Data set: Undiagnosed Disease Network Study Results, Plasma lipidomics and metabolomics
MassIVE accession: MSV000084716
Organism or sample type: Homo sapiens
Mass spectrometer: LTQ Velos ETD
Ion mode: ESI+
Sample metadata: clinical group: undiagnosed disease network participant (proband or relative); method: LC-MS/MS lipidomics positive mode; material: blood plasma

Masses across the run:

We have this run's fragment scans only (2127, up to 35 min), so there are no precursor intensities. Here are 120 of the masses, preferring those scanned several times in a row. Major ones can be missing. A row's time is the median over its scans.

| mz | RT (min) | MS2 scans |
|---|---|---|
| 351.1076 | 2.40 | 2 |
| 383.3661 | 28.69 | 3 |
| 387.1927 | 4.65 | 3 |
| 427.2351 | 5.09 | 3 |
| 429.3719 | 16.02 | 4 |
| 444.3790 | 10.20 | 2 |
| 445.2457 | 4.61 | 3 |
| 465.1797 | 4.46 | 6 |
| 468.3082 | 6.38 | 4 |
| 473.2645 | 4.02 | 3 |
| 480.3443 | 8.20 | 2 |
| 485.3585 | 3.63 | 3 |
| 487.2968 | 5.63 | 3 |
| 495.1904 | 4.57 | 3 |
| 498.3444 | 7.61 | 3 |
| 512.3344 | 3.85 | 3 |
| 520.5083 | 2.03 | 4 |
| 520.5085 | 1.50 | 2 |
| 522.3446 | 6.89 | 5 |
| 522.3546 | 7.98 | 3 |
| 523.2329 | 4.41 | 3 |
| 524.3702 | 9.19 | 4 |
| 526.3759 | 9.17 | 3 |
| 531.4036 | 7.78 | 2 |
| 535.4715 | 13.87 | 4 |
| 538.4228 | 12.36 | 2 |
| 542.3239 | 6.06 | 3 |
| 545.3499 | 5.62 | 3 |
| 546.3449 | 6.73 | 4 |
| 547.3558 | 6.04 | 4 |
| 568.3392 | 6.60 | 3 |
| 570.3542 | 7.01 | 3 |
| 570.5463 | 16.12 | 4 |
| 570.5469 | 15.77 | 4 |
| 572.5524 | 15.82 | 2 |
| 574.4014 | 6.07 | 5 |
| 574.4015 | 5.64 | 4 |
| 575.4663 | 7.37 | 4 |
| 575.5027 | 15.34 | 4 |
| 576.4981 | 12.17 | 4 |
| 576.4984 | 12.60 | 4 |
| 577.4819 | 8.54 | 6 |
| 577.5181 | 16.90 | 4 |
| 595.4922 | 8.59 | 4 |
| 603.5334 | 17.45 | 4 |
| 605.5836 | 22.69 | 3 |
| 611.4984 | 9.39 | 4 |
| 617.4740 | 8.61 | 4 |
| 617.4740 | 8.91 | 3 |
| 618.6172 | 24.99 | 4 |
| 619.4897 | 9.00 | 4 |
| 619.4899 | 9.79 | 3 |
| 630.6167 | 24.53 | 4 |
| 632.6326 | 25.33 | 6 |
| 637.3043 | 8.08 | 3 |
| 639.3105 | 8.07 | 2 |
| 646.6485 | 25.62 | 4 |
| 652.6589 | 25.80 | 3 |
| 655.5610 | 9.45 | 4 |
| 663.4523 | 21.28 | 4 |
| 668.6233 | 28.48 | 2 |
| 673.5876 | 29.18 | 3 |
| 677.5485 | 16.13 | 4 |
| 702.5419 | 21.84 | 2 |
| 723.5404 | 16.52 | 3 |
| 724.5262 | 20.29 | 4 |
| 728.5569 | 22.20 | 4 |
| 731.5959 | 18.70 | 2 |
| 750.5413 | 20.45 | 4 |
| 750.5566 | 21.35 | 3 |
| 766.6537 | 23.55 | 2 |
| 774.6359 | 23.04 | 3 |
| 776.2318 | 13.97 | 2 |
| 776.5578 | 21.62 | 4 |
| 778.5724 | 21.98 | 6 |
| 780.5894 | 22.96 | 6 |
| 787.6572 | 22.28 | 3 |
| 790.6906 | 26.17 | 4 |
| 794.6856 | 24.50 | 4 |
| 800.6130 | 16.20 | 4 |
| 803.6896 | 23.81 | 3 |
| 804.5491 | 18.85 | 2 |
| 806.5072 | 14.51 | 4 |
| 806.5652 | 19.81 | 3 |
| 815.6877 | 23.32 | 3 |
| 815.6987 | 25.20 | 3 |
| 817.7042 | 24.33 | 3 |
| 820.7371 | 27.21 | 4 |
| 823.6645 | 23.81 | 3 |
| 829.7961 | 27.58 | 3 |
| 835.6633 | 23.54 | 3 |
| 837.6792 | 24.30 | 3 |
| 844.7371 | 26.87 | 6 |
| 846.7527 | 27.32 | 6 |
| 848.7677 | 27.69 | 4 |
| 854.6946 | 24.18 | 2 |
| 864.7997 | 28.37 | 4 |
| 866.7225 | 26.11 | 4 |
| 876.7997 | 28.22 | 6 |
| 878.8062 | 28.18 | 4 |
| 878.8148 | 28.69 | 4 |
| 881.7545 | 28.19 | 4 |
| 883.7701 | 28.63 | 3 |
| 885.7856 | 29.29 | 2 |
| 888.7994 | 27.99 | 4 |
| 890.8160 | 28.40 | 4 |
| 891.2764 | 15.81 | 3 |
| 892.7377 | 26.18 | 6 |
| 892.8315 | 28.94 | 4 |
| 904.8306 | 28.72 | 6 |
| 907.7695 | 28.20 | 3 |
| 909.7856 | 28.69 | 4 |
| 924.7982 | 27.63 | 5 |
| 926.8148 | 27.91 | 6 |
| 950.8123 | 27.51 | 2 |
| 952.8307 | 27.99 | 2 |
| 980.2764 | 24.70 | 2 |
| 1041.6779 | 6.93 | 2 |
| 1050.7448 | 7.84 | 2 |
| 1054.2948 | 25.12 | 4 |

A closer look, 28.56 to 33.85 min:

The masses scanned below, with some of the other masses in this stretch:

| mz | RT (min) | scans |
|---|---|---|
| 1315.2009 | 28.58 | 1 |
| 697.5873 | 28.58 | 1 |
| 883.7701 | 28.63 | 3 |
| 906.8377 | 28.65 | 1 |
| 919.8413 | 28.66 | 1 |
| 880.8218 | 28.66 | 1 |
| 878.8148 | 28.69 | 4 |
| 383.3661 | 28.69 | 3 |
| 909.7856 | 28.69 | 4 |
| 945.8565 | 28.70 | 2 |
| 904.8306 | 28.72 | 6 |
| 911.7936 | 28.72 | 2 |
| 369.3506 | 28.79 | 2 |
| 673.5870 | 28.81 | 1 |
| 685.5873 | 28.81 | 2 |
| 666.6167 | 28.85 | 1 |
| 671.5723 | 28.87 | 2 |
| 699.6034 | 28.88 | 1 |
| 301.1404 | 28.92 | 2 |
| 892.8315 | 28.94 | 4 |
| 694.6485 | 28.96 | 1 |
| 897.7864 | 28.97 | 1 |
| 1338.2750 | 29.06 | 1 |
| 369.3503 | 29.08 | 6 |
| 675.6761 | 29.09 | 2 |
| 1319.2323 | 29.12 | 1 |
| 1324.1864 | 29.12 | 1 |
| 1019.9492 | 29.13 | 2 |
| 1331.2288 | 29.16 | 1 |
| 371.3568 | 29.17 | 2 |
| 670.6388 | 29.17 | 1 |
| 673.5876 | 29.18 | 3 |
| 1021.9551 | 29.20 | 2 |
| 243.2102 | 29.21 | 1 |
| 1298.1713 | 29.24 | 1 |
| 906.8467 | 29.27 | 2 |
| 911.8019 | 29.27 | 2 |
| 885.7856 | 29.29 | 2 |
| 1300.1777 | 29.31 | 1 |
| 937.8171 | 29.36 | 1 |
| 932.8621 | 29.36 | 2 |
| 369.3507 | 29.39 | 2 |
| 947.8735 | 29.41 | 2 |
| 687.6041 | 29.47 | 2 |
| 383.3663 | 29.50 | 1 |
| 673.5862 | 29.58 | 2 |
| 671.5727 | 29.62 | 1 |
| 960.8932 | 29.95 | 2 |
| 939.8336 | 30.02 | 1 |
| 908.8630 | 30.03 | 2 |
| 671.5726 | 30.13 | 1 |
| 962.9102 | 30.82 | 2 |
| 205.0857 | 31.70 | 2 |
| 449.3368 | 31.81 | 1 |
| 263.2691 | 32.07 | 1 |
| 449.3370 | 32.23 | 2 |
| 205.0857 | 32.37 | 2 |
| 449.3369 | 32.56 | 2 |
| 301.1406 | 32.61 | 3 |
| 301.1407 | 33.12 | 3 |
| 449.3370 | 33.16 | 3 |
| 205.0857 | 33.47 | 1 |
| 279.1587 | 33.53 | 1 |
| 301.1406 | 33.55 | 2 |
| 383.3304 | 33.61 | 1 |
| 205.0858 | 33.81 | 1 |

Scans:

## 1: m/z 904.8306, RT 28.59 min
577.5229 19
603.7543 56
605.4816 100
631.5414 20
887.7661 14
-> The ion is C57H110NO6+. A better scan would help confirm this. Some main peaks are unassigned, so the spectrum may be mixed.

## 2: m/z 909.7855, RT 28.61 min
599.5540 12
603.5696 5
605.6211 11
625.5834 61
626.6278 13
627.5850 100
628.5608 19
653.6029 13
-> The ion is C57H106NaO6+. A better scan would help confirm this.

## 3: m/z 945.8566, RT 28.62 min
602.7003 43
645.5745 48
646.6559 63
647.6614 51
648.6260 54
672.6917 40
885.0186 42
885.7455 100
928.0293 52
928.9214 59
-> Best ion formula, uncertain: C59H113N2O6+. This ion alone may not settle the call.

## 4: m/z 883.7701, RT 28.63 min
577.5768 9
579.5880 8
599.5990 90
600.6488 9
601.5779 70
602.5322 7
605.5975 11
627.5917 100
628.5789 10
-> Ion C55H104NaO6+, likely [M+Na]+ of C55H104O6; structure open. Likely class: Glycerolipids. A better scan would help confirm this.
Fragment ions:
  579.5880: C42H75+
  599.5990: C38H79O4+
  601.5779: C37H77O5+
  627.5917: C39H79O5+

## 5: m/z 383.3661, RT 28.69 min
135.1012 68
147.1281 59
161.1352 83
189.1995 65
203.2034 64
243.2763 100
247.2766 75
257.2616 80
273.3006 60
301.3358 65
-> The ion is C28H47+. A better scan would help confirm this. Some main peaks are unassigned, so the spectrum may be mixed.

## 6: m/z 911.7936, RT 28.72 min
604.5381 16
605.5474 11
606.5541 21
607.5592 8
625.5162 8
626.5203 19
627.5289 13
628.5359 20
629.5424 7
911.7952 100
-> Best ion formula, uncertain: C57H106NaO6+.

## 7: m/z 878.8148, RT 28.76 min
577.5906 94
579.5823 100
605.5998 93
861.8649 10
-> Comes out with scan 4, and together they fit one molecule, C55H104O6, as [M+Na]+ there and [M+NH4]+ here. That would make the ion C55H108NO6+.

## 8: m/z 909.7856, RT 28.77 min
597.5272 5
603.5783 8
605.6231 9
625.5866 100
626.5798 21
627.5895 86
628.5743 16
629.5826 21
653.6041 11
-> The ion is C57H106NaO6+. A better scan would help confirm this.

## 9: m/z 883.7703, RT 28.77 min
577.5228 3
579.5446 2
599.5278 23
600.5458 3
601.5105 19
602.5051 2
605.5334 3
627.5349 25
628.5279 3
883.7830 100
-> The ion is C55H104NaO6+. A better scan would help confirm this.

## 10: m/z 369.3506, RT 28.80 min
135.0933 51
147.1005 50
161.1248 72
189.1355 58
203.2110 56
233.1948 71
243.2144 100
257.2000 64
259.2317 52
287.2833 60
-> Best ion formula, uncertain: C27H45+. A better scan would help confirm this. Some main peaks are unassigned, so the spectrum may be mixed.

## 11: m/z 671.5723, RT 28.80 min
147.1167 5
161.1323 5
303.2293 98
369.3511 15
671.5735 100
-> Tentatively the lipid CE 18:2 (C45H76O2, [M+Na]+).
Fragment ions:
  147.1167: C11H15+
  161.1323: C12H17+
  303.2293: C18H32NaO2+
  369.3511: C27H45+
  671.5735: C45H76NaO2+ precursor

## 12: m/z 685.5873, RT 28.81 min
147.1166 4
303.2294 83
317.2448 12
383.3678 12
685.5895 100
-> Tentatively SE 28:1/18:2, CCCCCC=CCC=CCCCCCCCC(=O)OC1CCC2(C)C(=CCC3C2CCC2(C)C(C(C)CCC(C)C(C)C)CCC32)C1 or a related isomer (C46H78O2, [M+Na]+). Likely class: Steroids and steroid derivatives.
Fragment ions:
  147.1166: C11H15+
  303.2294: C18H32NaO2+
  317.2448: C19H34NaO2+
  383.3678: C28H47+
  685.5895: C46H78NaO2+ precursor

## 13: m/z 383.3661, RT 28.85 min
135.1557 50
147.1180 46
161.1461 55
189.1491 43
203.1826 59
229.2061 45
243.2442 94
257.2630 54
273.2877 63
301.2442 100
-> The ion is C28H47+. A better scan would help confirm this. Some main peaks are unassigned, so the spectrum may be mixed.

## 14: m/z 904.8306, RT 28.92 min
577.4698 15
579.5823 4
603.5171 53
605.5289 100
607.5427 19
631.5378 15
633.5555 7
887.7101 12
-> The ion is C57H110NO6+. A better scan would help confirm this. Some main peaks are unassigned, so the spectrum may be mixed.

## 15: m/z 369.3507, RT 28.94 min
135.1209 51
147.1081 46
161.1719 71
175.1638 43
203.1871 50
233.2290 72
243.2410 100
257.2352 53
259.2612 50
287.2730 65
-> Best ion formula, uncertain: C27H45+. A better scan would help confirm this. Some main peaks are unassigned, so the spectrum may be mixed.

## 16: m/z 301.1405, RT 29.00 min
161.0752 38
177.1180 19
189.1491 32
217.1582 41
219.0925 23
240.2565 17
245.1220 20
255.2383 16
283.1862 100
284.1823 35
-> Best ion formula, uncertain: C16H22NaO4+.

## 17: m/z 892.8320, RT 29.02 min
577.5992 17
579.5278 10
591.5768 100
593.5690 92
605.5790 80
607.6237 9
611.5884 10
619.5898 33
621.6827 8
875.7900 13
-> Best ion formula, uncertain: C56H110NO6+.

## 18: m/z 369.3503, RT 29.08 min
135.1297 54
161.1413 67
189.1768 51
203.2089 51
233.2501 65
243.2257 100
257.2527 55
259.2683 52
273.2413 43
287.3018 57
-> The ion is C27H45+. A better scan would help confirm this. Some main peaks are unassigned, so the spectrum may be mixed.

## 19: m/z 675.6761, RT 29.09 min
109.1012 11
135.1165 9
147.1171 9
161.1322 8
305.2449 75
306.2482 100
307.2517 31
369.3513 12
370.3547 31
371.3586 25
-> By mass alone: 161.1322 C12H17+, 147.1171 C11H15+, 135.1165 C10H15+, 109.1012 C8H13+. No confident formula. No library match.

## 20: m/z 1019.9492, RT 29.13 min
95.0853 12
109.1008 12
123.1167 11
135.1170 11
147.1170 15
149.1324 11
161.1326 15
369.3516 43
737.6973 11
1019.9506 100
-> Ion C72H123O2+, likely [M+H]+ of C72H122O2; structure open. A better scan would help confirm this.
Structure candidates for C72H122O2 [M+H]+, most likely first:
  CC(C)CCCC(C)C1CCC2C3CC=C4CC(CCCCCCCCC=CCCCCCCCC(=O)OC5CCC6(C)C(=CCC7C6CCC6(C)C(C(C)CCCC(C)C)CCC76)C5)CCC4(C)C3CCC12C, p=25%
  something else, p=75%
Fragment ions:
  95.0853: C7H11+
  109.1008: C8H13+
  123.1167: C9H15+
  135.1170: C10H15+
  147.1170: C11H15+
  149.1324: C11H17+
  161.1326: C12H17+
  369.3516: C27H45+
  737.6973: C54H89+
  1019.9506: C72H123O2+ precursor

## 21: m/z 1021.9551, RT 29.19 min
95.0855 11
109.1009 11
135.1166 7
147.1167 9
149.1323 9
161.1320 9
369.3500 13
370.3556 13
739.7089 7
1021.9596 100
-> Best ion formula, uncertain: C72H123O2+. What was isolated is the M+2 isotope of that ion.

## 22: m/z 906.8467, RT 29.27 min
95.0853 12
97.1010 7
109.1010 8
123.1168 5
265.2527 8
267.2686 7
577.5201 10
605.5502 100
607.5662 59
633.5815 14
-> [M+NH4]+ of TG 54:1, C57H108O6 (rule-based lipid annotation).
Fragment ions:
  95.0853: C7H11+
  97.1010: C7H13+
  109.1010: C8H13+
  123.1168: C9H15+
  265.2527: C18H33O+
  267.2686: C18H35O+
  577.5201: C37H69O4+
  605.5502: C39H73O4+
  607.5662: C39H75O4+
  633.5815: C41H77O4+

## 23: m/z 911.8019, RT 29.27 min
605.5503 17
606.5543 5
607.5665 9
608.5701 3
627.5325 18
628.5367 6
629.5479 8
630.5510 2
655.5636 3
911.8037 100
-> Appears at about the same time as scan 22, and the two masses fit one molecule, C57H108O6, as [M+NH4]+ there and [M+Na]+ here. The ion is then C57H108NaO6+.
Fragment ions:
  605.5503: C39H73O4+
  607.5665: C39H75O4+
  627.5325: C39H72NaO4+
  655.5636: C41H76NaO4+
  911.8037: C57H108NaO6+ precursor

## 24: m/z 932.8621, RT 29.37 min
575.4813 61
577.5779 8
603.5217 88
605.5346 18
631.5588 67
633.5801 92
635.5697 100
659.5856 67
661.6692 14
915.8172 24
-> The ion is C59H114NO6+.

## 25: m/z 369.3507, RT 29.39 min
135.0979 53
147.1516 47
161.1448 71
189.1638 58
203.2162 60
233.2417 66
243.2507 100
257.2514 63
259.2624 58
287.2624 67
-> Best ion formula, uncertain: C27H45+. A better scan would help confirm this. Some main peaks are unassigned, so the spectrum may be mixed.

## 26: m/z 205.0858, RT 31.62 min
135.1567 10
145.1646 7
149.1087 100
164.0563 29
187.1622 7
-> Best ion formula, uncertain: C12H13O3+. A better scan would help confirm this. Some main peaks are unassigned, so the spectrum may be mixed.

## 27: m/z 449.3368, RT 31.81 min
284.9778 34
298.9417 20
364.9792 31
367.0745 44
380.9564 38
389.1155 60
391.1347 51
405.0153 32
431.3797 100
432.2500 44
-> Best ion formula, uncertain: C26H45N2O4+. A better scan would help confirm this. Some main peaks are unassigned, so the spectrum may be mixed.

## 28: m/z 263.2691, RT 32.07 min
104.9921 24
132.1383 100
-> Best ion formula, uncertain: C14H35N2O2+. A better scan would help confirm this.
Fragment ions:
  132.1383: C7H18NO+

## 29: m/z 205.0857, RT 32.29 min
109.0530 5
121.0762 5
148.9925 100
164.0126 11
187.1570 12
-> The ion is C12H13O3+. A better scan would help confirm this. Some main peaks are unassigned, so the spectrum may be mixed.

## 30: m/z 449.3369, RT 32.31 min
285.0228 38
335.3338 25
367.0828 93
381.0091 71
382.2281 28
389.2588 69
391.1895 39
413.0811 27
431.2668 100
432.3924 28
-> Best ion formula, uncertain: C26H45N2O4+. A better scan would help confirm this. Some main peaks are unassigned, so the spectrum may be mixed.

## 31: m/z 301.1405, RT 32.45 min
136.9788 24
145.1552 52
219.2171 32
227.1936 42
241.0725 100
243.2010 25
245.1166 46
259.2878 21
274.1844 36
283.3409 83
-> Best ion formula, uncertain: C16H22NaO4+. A better scan would help confirm this.

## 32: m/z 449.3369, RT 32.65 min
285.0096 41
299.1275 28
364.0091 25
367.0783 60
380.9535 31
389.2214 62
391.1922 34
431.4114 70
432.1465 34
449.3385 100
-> Best ion formula, uncertain: C26H45N2O4+. A better scan would help confirm this. Some main peaks are unassigned, so the spectrum may be mixed.

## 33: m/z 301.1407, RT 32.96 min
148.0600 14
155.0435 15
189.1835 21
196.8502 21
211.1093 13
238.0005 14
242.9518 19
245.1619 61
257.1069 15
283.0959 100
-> Best ion formula, uncertain: C16H22NaO4+. A better scan would help confirm this.

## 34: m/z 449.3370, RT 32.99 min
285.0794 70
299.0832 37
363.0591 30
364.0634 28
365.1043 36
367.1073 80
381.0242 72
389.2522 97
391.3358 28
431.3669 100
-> Best ion formula, uncertain: C26H45N2O4+. A better scan would help confirm this. Some main peaks are unassigned, so the spectrum may be mixed.

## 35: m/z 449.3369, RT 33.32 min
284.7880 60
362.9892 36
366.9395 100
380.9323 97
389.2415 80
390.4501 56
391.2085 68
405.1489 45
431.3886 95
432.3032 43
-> Best ion formula, uncertain: C26H45N2O4+. A better scan would help confirm this. Some main peaks are unassigned, so the spectrum may be mixed.

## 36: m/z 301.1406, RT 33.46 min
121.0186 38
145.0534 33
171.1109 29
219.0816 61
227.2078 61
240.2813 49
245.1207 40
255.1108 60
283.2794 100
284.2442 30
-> Best ion formula, uncertain: C16H22NaO4+. A better scan would help confirm this.

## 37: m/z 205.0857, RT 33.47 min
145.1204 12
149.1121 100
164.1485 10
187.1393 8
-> Best ion formula, uncertain: C12H13O3+. A better scan would help confirm this. Some main peaks are unassigned, so the spectrum may be mixed.

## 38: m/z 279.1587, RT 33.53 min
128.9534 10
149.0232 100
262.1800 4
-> Ion C16H23O4+, likely [M+H]+ of C16H22O4; structure open. Likely class: Benzene and substituted derivatives.
Fragment ions:
  149.0232: C8H5O3+

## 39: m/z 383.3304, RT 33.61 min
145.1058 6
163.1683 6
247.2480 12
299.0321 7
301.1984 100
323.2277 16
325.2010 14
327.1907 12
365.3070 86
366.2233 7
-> Best ion formula, uncertain: C27H43O+. A better scan would help confirm this. Some main peaks are unassigned, so the spectrum may be mixed.

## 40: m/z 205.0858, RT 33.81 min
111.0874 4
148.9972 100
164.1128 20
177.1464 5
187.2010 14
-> Best ion formula, uncertain: C12H13O3+. A better scan would help confirm this. Some main peaks are unassigned, so the spectrum may be mixed.

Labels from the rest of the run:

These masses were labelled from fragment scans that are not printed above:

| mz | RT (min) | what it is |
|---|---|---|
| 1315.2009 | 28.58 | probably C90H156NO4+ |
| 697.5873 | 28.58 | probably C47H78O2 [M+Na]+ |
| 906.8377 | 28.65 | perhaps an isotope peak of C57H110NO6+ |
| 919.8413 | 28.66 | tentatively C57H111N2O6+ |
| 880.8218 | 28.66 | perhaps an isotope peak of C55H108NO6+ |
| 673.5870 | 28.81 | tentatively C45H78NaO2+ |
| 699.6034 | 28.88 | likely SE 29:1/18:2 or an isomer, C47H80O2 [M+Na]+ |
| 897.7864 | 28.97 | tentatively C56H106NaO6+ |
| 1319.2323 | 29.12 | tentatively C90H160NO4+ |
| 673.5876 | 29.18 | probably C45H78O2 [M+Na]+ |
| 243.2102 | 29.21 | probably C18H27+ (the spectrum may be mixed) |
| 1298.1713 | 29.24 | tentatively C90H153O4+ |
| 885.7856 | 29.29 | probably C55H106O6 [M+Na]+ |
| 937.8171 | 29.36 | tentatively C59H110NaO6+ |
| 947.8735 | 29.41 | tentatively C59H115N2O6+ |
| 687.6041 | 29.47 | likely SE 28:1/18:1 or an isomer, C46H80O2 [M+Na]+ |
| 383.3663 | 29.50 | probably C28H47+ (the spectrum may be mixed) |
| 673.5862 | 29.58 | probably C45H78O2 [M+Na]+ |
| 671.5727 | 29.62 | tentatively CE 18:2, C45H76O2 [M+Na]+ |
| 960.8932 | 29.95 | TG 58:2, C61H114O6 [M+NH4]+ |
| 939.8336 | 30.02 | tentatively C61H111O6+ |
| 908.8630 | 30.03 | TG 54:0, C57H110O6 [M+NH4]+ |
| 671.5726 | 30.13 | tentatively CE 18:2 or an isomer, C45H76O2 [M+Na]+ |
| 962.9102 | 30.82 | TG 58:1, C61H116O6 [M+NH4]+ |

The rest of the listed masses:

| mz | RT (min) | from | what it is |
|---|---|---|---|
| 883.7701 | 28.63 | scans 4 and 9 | probably C55H104O6 [M+Na]+ |
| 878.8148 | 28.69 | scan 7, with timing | probably [M+NH4]+ of the molecule that gives 883.7701 (C55H104O6) |
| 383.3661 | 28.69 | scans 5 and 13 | probably C28H47+ (the spectrum may be mixed) |
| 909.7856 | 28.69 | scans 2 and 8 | probably C57H106NaO6+ |
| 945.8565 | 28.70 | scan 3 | tentatively C59H113N2O6+ |
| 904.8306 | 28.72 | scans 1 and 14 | probably C57H110NO6+ (the spectrum may be mixed) |
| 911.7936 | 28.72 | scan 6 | perhaps an isotope peak of C57H106NaO6+ |
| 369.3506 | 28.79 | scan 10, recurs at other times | tentatively C27H45+ (the spectrum may be mixed) (perhaps background, or a peak's tail) |
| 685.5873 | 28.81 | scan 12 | tentatively SE 28:1/18:2 or an isomer, C46H78O2 [M+Na]+ |
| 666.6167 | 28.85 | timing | probably [M+NH4]+ of the molecule that gives 671.5723 (tentatively CE 18:2) |
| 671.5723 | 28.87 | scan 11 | tentatively CE 18:2, C45H76O2 [M+Na]+ |
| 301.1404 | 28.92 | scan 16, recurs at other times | tentatively C16H22NaO4+ (perhaps background, or a peak's tail) |
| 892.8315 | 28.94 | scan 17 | tentatively C56H110NO6+ |
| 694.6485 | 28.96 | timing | probably [M+NH4]+ of the molecule that gives 699.6034 (likely SE 29:1/18:2 or an isomer) |
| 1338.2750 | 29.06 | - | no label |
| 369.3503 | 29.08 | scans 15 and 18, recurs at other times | tentatively C27H45+ (the spectrum may be mixed) (perhaps background, or a peak's tail) |
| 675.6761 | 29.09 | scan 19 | no label |
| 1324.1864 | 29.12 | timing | probably [2M+Na]+ of the molecule that gives 673.5876 (C45H78O2) |
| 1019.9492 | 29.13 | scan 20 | probably C72H122O2 [M+H]+ |
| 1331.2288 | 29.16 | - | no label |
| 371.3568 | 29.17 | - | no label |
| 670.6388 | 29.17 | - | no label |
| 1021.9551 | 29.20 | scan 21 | perhaps an isotope peak of C72H123O2+ |
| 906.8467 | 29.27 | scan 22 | TG 54:1, C57H108O6 [M+NH4]+ |
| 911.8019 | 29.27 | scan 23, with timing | probably [M+Na]+ of the molecule that gives 906.8467 (TG 54:1) |
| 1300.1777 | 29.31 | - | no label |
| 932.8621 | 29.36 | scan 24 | probably C59H114NO6+ |
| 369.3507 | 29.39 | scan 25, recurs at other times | tentatively C27H45+ (the spectrum may be mixed) (perhaps background, or a peak's tail) |
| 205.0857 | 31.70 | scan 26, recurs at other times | tentatively C12H13O3+ (the spectrum may be mixed) (perhaps background, or a peak's tail) |
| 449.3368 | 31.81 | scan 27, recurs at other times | tentatively C26H45N2O4+ (the spectrum may be mixed) (perhaps background, or a peak's tail) |
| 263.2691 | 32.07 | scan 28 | tentatively C14H35N2O2+ |
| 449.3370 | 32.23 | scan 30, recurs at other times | tentatively C26H45N2O4+ (the spectrum may be mixed) (perhaps background, or a peak's tail) |
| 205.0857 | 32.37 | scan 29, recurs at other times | probably C12H13O3+ (the spectrum may be mixed) (perhaps background, or a peak's tail) |
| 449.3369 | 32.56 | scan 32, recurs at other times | tentatively C26H45N2O4+ (the spectrum may be mixed) (perhaps background, or a peak's tail) |
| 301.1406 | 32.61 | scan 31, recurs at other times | tentatively C16H22NaO4+ (perhaps background, or a peak's tail) |
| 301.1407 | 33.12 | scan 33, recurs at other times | tentatively C16H22NaO4+ (perhaps background, or a peak's tail) |
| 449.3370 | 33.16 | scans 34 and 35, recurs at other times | tentatively C26H45N2O4+ (the spectrum may be mixed) (perhaps background, or a peak's tail) |
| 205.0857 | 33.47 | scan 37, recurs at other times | tentatively C12H13O3+ (the spectrum may be mixed) (perhaps background, or a peak's tail) |
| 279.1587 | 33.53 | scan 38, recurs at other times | probably C16H22O4 [M+H]+ (perhaps background, or a peak's tail) |
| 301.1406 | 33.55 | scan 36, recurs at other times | tentatively C16H22NaO4+ (perhaps background, or a peak's tail) |
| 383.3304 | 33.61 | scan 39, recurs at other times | tentatively C27H43O+ (the spectrum may be mixed) (perhaps background, or a peak's tail) |
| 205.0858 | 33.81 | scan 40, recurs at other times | tentatively C12H13O3+ (the spectrum may be mixed) (perhaps background, or a peak's tail) |

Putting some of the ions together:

- At 28.63 min, 2 masses probably come from one molecule, C55H104O6: 883.7701 [M+Na]+ and 878.8148 [M+NH4]+.
- At 28.87 min, 2 masses probably come from one molecule, tentatively CE 18:2 (C45H76O2): 671.5723 [M+Na]+ and 666.6167 [M+NH4]+.
- At 28.88 min, 2 masses probably come from one molecule, likely SE 29:1/18:2 or an isomer (C47H80O2): 699.6034 [M+Na]+ and 694.6485 [M+NH4]+.
- At 29.18 min, 2 masses probably come from one molecule, C45H78O2: 673.5876 [M+Na]+ and 1324.1864 [2M+Na]+.
- At 29.27 min, 2 masses probably come from one molecule, TG 54:1 (C57H108O6): 906.8467 [M+NH4]+ and 911.8019 [M+Na]+.